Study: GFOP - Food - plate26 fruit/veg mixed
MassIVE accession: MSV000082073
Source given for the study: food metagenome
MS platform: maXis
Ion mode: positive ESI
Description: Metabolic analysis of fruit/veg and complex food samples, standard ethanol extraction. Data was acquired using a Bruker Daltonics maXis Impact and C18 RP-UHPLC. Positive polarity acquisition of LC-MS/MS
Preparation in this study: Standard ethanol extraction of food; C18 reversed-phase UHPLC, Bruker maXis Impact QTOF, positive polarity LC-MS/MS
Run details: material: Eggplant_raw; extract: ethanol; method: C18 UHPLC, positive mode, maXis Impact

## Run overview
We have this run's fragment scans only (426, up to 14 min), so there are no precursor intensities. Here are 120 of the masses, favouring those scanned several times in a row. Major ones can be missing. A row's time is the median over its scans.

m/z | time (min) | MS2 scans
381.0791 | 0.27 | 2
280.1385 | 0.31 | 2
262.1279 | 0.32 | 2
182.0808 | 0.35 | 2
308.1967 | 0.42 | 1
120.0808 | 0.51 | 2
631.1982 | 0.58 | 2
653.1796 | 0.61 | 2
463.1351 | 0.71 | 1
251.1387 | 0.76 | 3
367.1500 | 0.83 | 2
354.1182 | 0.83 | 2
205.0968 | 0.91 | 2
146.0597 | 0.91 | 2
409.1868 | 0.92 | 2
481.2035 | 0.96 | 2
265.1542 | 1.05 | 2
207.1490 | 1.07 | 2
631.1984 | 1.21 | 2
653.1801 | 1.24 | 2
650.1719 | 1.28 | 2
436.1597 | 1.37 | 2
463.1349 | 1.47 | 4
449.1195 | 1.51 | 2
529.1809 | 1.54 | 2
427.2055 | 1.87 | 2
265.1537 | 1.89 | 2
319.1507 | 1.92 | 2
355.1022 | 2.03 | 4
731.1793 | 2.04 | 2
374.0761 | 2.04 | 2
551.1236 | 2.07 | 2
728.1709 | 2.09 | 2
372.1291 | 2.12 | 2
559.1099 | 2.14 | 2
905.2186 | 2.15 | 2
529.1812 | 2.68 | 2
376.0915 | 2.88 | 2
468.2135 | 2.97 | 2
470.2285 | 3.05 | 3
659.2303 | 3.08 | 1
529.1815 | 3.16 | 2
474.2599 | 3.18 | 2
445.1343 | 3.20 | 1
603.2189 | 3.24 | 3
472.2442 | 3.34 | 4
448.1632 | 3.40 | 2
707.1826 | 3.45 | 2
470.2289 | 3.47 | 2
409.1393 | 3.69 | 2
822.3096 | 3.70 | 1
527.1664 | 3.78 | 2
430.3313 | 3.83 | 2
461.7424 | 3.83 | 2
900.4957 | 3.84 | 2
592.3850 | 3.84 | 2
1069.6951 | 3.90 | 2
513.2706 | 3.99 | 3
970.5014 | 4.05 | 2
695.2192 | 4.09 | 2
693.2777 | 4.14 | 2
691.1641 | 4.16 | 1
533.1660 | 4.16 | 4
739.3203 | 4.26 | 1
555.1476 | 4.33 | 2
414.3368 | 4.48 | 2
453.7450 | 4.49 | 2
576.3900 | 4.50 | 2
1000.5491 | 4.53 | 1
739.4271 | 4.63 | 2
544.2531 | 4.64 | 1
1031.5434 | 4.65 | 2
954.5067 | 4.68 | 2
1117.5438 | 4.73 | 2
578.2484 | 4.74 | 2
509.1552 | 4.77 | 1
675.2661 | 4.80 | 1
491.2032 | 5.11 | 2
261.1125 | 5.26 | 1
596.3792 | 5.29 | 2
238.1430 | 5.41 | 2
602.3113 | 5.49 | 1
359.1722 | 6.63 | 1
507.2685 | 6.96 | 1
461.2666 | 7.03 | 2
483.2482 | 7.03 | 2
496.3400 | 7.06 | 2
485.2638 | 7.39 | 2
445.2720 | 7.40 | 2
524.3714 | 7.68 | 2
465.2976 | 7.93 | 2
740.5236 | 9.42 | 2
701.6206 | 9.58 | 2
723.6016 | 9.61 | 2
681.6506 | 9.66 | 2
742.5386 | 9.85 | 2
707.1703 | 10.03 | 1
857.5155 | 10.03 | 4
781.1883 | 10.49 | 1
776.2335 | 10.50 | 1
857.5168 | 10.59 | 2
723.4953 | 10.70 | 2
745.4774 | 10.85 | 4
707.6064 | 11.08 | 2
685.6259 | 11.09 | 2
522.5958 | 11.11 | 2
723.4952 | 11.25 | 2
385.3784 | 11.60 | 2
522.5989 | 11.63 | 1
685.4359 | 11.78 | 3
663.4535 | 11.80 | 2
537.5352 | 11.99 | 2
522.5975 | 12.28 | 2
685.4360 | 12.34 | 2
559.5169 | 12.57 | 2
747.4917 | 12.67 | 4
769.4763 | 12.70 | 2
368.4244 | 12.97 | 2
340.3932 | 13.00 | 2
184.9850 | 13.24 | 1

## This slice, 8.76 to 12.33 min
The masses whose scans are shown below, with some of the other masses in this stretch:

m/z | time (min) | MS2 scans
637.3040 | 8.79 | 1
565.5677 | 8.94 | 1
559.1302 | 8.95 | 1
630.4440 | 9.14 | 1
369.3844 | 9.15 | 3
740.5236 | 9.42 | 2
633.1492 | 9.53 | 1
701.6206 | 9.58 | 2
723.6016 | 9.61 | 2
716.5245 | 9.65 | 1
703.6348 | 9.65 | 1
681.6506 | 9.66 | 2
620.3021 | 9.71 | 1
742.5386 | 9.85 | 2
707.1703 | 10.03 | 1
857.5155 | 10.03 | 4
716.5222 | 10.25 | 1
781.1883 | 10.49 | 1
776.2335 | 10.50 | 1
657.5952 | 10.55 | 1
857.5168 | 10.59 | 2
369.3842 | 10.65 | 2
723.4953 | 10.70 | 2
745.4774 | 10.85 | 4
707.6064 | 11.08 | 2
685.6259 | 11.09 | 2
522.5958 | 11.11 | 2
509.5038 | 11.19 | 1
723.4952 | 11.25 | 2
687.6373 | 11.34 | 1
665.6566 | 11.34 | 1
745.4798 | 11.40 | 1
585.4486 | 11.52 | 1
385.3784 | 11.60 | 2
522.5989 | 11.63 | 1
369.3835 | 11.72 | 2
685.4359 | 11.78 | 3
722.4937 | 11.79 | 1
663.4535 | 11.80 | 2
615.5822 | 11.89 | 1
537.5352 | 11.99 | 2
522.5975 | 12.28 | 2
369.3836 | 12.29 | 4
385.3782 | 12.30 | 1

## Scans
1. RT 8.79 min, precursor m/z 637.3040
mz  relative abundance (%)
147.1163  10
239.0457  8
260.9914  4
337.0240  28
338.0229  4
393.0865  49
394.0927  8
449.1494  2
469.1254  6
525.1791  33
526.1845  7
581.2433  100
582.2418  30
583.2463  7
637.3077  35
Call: Ion formula probably C33H51O8P2+.
Peak formulas, by exact mass:
637.3077 C33H51O8P2+ precursor
581.2433 C29H43O8P2+
525.1791 C25H35O8P2+
393.0865 C15H23O8P2+
239.0457 C11H12O4P+
147.1163 C11H15+
Chance of each structure for C33H50O8P2 [M+H]+:
CC(C)(C)c1ccc(OP2(=O)OCC3(CO2)COP(=O)(Oc2ccc(C(C)(C)C)cc2C(C)(C)C)OC3)c(C(C)(C)C)c1 47%
not listed 53%

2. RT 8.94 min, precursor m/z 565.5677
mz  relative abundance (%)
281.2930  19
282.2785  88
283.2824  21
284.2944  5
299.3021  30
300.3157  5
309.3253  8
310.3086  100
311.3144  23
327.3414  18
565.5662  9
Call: C36H73N2O2+; most likely C36H72N2O2 as [M+H]+. No structure assigned.
Peak formulas, by exact mass:
565.5662 C36H73N2O2+ precursor
310.3086 C20H40NO+
309.3253 C20H41N2+
284.2944 C18H38NO+
282.2785 C18H36NO+
281.2930 C18H37N2+
Chance of each structure for C36H72N2O2 [M+H]+:
N-[2-(hexadecanoylamino)ethyl]octadecanamide, CCCCCCCCCCCCCCCCCC(=O)NCCNC(=O)CCCCCCCCCCCCCCC 52%
not listed 48%

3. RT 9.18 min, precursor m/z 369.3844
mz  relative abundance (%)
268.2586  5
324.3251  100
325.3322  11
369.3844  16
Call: [M+H]+ of C23H48N2O; a weak lead is Stearamidopropyl dimethylamine, CCCCCCCCCCCCCCCCCC(=O)NCCCN(C)C or something close to it. Likely class: Fatty Acyls.
Peak formulas, by exact mass:
369.3844 C23H49N2O+ precursor
324.3251 C21H42NO+
Chance of each structure for C23H48N2O [M+H]+:
Stearamidopropyl dimethylamine, CCCCCCCCCCCCCCCCCC(=O)NCCCN(C)C 48%
not listed 52%

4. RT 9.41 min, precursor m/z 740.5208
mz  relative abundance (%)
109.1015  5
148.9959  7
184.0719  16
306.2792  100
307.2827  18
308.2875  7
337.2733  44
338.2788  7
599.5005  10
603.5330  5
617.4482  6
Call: Ion formula C41H75NO8P+; adduct and structure open.
Peak formulas, by exact mass:
603.5330 C39H71O4+
599.5005 C39H67O4+
337.2733 C21H37O3+
306.2792 C20H36NO+
184.0719 C5H15NO4P+
109.1015 C8H13+

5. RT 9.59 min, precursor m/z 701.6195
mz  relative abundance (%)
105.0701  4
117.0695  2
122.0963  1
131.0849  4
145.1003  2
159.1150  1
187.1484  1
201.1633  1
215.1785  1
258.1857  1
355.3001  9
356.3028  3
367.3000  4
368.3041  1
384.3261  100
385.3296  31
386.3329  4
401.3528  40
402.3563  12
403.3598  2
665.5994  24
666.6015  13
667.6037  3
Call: Ion formula probably C44H81N2O4+.
Peak formulas, by exact mass:
666.6015 C44H78N2O2+•
665.5994 C44H77N2O2+
401.3528 C26H45N2O+
384.3261 C26H42NO+
355.3001 C25H39O+
Chance of each structure for C44H80N2O4 [M+H]+:
CCCCCCC(O)CCCCCCCCCCC(=O)NCc1cccc(CNC(=O)CCCCCCCCCCC(O)CCCCCC)c1 28%
CCCCCCC(O)CCCCCCCCCCC(=O)NCc1ccc(CNC(=O)CCCCCCCCCCC(O)CCCCCC)cc1 17%
CCCCCCCC(O)CCCCCCCCCC(=O)NCc1cccc(CNC(=O)CCCCCCCCCC(O)CCCCCCC)c1 3%
not listed 52%

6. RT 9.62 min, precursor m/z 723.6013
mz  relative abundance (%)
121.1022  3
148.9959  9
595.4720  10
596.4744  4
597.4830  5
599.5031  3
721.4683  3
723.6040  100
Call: C44H80N2NaO4+; most likely C44H80N2O4 as [M+Na]+. No structure assigned. Another ion of the same compound would help confirm this.
Peak formulas, by exact mass:
723.6040 C44H80N2NaO4+ precursor
595.4720 C37H64NaO4+
148.9959 C4H2N2NaO3+

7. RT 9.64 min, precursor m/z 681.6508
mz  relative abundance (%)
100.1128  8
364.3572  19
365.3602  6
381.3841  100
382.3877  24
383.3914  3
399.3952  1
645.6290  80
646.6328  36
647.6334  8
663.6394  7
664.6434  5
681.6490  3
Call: [M+H]+ of C42H84N2O4; a weak lead is CCCCCCC(O)CCCCCCCCCCC(=O)NCCCCCCNC(=O)CCCCCCCCCCC(O)CCCCCC or something close to it.
Peak formulas, by exact mass:
681.6490 C42H85N2O4+ precursor
663.6394 C42H83N2O3+
645.6290 C42H81N2O2+
381.3841 C24H49N2O+
364.3572 C24H46NO+
100.1128 C6H14N+

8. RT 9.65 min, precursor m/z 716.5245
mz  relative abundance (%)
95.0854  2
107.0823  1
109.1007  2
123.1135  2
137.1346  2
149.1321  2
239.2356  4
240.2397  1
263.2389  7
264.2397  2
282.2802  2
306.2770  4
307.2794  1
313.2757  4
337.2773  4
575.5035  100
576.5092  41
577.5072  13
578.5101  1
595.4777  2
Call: Lipid: PE 34:2 (C39H74NO8P, [M+H]+).
Peak formulas, by exact mass:
575.5035 C37H67O4+
306.2770 C20H36NO+
239.2356 C16H31O+

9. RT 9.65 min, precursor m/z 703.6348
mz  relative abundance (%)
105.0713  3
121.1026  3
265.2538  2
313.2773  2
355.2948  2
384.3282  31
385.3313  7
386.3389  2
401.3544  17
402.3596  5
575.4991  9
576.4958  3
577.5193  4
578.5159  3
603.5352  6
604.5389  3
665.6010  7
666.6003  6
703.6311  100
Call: Elutes with scan 7, and together they fit one molecule, C42H84N2O4, as [M+H]+ there and [M+Na]+ here. Going by this scan only: Ion formula probably C44H83N2O4+. This scan alone may not settle the call.

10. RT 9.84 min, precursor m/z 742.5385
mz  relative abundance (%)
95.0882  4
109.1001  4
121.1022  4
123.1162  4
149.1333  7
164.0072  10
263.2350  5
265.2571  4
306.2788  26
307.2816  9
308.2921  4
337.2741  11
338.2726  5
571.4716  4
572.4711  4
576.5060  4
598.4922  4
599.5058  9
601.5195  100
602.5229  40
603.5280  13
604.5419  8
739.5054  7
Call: Lipid: PE 36:3 (C41H76NO8P, [M+H]+).
Peak formulas, by exact mass:
601.5195 C39H69O4+
599.5058 C39H67O4+
571.4716 C37H63O4+
337.2741 C21H37O3+
306.2788 C20H36NO+
263.2350 C18H31O+
109.1001 C8H13+

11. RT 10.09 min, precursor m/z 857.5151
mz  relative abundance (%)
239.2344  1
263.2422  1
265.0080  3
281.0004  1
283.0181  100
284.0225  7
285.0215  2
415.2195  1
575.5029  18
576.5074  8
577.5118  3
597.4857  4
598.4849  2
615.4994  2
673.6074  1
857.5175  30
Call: C43H79NaO13P+; most likely C43H79O13P as [M+Na]+. No structure assigned. Likely class: Glycerophospholipids.
Peak formulas, by exact mass:
857.5175 C43H79NaO13P+ precursor
283.0181 C6H13NaO9P+

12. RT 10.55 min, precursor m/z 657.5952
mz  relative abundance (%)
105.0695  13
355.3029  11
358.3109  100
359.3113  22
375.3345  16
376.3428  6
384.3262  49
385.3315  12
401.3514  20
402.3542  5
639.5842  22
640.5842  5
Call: Ion formula probably C42H77N2O3+.
Peak formulas, by exact mass:
639.5842 C42H75N2O2+
401.3514 C26H45N2O+
384.3262 C26H42NO+
375.3345 C24H43N2O+
358.3109 C24H40NO+
105.0695 C8H9+

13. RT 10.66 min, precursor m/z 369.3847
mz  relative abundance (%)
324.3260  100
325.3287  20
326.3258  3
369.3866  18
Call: [M+H]+ of C23H48N2O; a weak lead is Stearamidopropyl dimethylamine, CCCCCCCCCCCCCCCCCC(=O)NCCCN(C)C or something close to it.
Peak formulas, by exact mass:
369.3866 C23H49N2O+ precursor
324.3260 C21H42NO+
Chance of each structure for C23H48N2O [M+H]+:
Stearamidopropyl dimethylamine, CCCCCCCCCCCCCCCCCC(=O)NCCCN(C)C 48%
not listed 52%

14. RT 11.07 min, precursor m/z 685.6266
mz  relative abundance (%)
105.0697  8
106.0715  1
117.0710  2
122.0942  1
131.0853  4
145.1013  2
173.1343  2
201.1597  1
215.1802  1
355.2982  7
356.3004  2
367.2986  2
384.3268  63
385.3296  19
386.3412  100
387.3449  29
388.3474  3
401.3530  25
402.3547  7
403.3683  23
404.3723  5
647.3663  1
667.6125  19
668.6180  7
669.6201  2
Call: Ion formula probably C44H81N2O3+.
Peak formulas, by exact mass:
667.6125 C44H79N2O2+
403.3683 C26H47N2O+
401.3530 C26H45N2O+
386.3412 C26H44NO+
384.3268 C26H42NO+
355.2982 C25H39O+
131.0853 C10H11+
105.0697 C8H9+
Chance of each structure for C44H80N2O3 [M+H]+:
CCCCCCCCCCCCCCCCCC(=O)NCc1cccc(CNC(=O)CCCCCCCCCCC(O)CCCCCC)c1 26%
not listed 74%

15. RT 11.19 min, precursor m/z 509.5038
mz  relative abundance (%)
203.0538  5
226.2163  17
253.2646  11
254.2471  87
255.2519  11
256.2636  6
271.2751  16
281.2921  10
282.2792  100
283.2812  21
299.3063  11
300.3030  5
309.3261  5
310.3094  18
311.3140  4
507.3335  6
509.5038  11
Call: [M+H]+ of C32H64N2O2; a weak lead is N-[2-(tetradecanoylamino)ethyl]hexadecanamide, CCCCCCCCCCCCCCCC(=O)NCCNC(=O)CCCCCCCCCCCCC or something close to it.
Peak formulas, by exact mass:
509.5038 C32H65N2O2+ precursor
310.3094 C20H40NO+
309.3261 C20H41N2+
299.3063 C18H39N2O+
282.2792 C18H36NO+
271.2751 C16H35N2O+
256.2636 C16H34NO+
254.2471 C16H32NO+
253.2646 C16H33N2+
226.2163 C14H28NO+

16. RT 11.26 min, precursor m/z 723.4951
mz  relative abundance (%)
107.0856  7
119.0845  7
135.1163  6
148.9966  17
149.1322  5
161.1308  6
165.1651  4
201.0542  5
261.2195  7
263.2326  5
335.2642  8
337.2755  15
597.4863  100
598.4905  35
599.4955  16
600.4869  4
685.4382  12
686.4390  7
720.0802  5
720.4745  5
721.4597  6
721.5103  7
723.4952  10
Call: C41H72O8P+; most likely C41H71O8P as [M+H]+. No structure assigned. This scan alone may not settle the call.
Peak formulas, by exact mass:
723.4952 C41H72O8P+ precursor
261.2195 C18H29O+
201.0542 C12H9O3+
149.1322 C11H17+
135.1163 C10H15+
119.0845 C9H11+
107.0856 C8H11+
Chance of each structure for C41H71O8P [M+H]+:
CCC=CCC=CCC=CCCCCCCCC(=O)OC(COC(=O)CCCCCCCC=CCC=CCCCCC)COP(=O)(O)OCC 23%
not listed 77%

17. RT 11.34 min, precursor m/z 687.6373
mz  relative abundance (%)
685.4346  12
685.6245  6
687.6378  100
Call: Ion formula C42H84N2NaO3+; adduct and structure open. Another ion of the same compound would help confirm this.

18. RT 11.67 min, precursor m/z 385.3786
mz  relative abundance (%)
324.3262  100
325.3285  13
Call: C23H49N2O2+; most likely C23H48N2O2 as [M+H]+. No structure assigned.
Peak formulas, by exact mass:
324.3262 C21H42NO+
Chance of each structure for C23H48N2O2 [M+H]+:
N,N-dimethyl-3-(octadecanoylamino)propan-1-amine oxide, CCCCCCCCCCCCCCCCCC(=O)NCCC[N+](C)(C)[O-] 21%
not listed 79%

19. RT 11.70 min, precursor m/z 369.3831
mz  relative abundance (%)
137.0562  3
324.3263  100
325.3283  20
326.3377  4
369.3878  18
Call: [M+H]+ of C23H48N2O; a weak lead is Stearamidopropyl dimethylamine, CCCCCCCCCCCCCCCCCC(=O)NCCCN(C)C or something close to it.
Peak formulas, by exact mass:
369.3878 C23H49N2O+ precursor
324.3263 C21H42NO+
Chance of each structure for C23H48N2O [M+H]+:
Stearamidopropyl dimethylamine, CCCCCCCCCCCCCCCCCC(=O)NCCCN(C)C 48%
not listed 52%

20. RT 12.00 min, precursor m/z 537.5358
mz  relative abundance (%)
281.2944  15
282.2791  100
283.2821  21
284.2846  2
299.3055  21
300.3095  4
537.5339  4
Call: [M+H]+ of C34H68N2O2; a weak lead is N-[2-(hexadecanoylamino)ethyl]hexadecanamide, CCCCCCCCCCCCCCCC(=O)NCCNC(=O)CCCCCCCCCCCCCCC or something close to it.
Peak formulas, by exact mass:
537.5339 C34H69N2O2+ precursor
299.3055 C18H39N2O+
282.2791 C18H36NO+
281.2944 C18H37N2+

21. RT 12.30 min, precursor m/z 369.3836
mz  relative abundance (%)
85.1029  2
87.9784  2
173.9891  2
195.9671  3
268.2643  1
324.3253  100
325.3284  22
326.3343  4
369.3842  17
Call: [M+H]+ of C23H48N2O; a weak lead is Stearamidopropyl dimethylamine, CCCCCCCCCCCCCCCCCC(=O)NCCCN(C)C or something close to it.
Peak formulas, by exact mass:
369.3842 C23H49N2O+ precursor
324.3253 C21H42NO+
Chance of each structure for C23H48N2O [M+H]+:
Stearamidopropyl dimethylamine, CCCCCCCCCCCCCCCCCC(=O)NCCCN(C)C 48%
not listed 52%

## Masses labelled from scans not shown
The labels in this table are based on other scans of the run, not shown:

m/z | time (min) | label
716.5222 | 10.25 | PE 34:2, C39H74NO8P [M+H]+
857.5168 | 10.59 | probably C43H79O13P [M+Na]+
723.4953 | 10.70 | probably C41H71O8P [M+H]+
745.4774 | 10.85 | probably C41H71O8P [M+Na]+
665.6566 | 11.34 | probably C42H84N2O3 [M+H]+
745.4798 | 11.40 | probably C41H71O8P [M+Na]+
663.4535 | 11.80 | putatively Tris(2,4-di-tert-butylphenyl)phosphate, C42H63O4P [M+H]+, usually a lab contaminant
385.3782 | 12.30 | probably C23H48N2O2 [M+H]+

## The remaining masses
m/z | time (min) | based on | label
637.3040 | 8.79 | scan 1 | tentatively C33H51O8P2+
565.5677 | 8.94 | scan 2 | probably C36H72N2O2 [M+H]+
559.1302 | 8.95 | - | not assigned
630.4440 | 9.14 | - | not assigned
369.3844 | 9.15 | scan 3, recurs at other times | tentatively Stearamidopropyl dimethylamine or an isomer, C23H48N2O [M+H]+, usually a lab contaminant (perhaps background, or a peak's tail)
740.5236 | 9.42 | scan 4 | C41H75NO8P+
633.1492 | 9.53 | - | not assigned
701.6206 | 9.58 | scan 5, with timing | probably [M+H]+ of the molecule that gives 723.6016 (C44H80N2O4)
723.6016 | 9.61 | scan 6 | probably C44H80N2O4 [M+Na]+
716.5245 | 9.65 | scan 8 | PE 34:2, C39H74NO8P [M+H]+
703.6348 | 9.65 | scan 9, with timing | tentatively C44H83N2O4+, though it may just be [M+Na]+ of the molecule that gives 681.6506 (C42H84N2O4), usually a lab contaminant
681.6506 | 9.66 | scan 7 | tentatively CCCCCCC(O)CCCCCCCCCCC(=O)NCCCCCCNC(=O)CCCCCCCCCCC(O)CCCCCC or an isomer, C42H84N2O4 [M+H]+, usually a lab contaminant
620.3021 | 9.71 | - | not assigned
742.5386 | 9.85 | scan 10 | PE 36:3, C41H76NO8P [M+H]+
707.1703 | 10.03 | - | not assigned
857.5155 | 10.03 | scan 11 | probably C43H79O13P [M+Na]+
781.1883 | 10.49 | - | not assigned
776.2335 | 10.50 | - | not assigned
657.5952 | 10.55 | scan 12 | tentatively C42H77N2O3+
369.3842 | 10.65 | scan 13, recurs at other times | tentatively Stearamidopropyl dimethylamine or an isomer, C23H48N2O [M+H]+, usually a lab contaminant (perhaps background, or a peak's tail)
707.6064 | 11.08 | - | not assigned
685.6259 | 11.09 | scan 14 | tentatively C44H81N2O3+
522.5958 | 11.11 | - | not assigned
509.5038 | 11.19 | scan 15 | tentatively N-[2-(tetradecanoylamino)ethyl]hexadecanamide or an isomer, C32H64N2O2 [M+H]+, usually a lab contaminant
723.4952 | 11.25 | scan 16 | probably C41H71O8P [M+H]+
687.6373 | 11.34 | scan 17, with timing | probably [M+Na]+ of the molecule that gives 665.6566 (C42H84N2O3)
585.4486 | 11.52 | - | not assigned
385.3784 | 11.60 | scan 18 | probably C23H48N2O2 [M+H]+
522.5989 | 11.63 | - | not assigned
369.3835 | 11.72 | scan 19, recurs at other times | tentatively Stearamidopropyl dimethylamine or an isomer, C23H48N2O [M+H]+, usually a lab contaminant (perhaps background, or a peak's tail)
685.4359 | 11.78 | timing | probably [M+Na]+ of the molecule that gives 663.4535 (putatively Tris(2,4-di-tert-butylphenyl)phosphate), usually a lab contaminant
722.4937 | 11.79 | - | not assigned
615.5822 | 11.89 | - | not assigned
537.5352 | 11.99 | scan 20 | tentatively N-[2-(hexadecanoylamino)ethyl]hexadecanamide or an isomer, C34H68N2O2 [M+H]+, usually a lab contaminant
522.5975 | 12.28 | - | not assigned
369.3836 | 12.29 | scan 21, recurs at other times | tentatively Stearamidopropyl dimethylamine or an isomer, C23H48N2O [M+H]+, usually a lab contaminant (perhaps background, or a peak's tail)

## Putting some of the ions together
- At 9.61 min, 2 masses probably come from one molecule, C44H80N2O4: 723.6016 [M+Na]+ and 701.6206 [M+H]+.
- At 11.34 min, 2 masses probably come from one molecule, C42H84N2O3: 665.6566 [M+H]+ and 687.6373 [M+Na]+.
- At 11.80 min, 2 masses probably come from one molecule, putatively Tris(2,4-di-tert-butylphenyl)phosphate (C42H63O4P), usually a lab contaminant: 663.4535 [M+H]+ and 685.4359 [M+Na]+.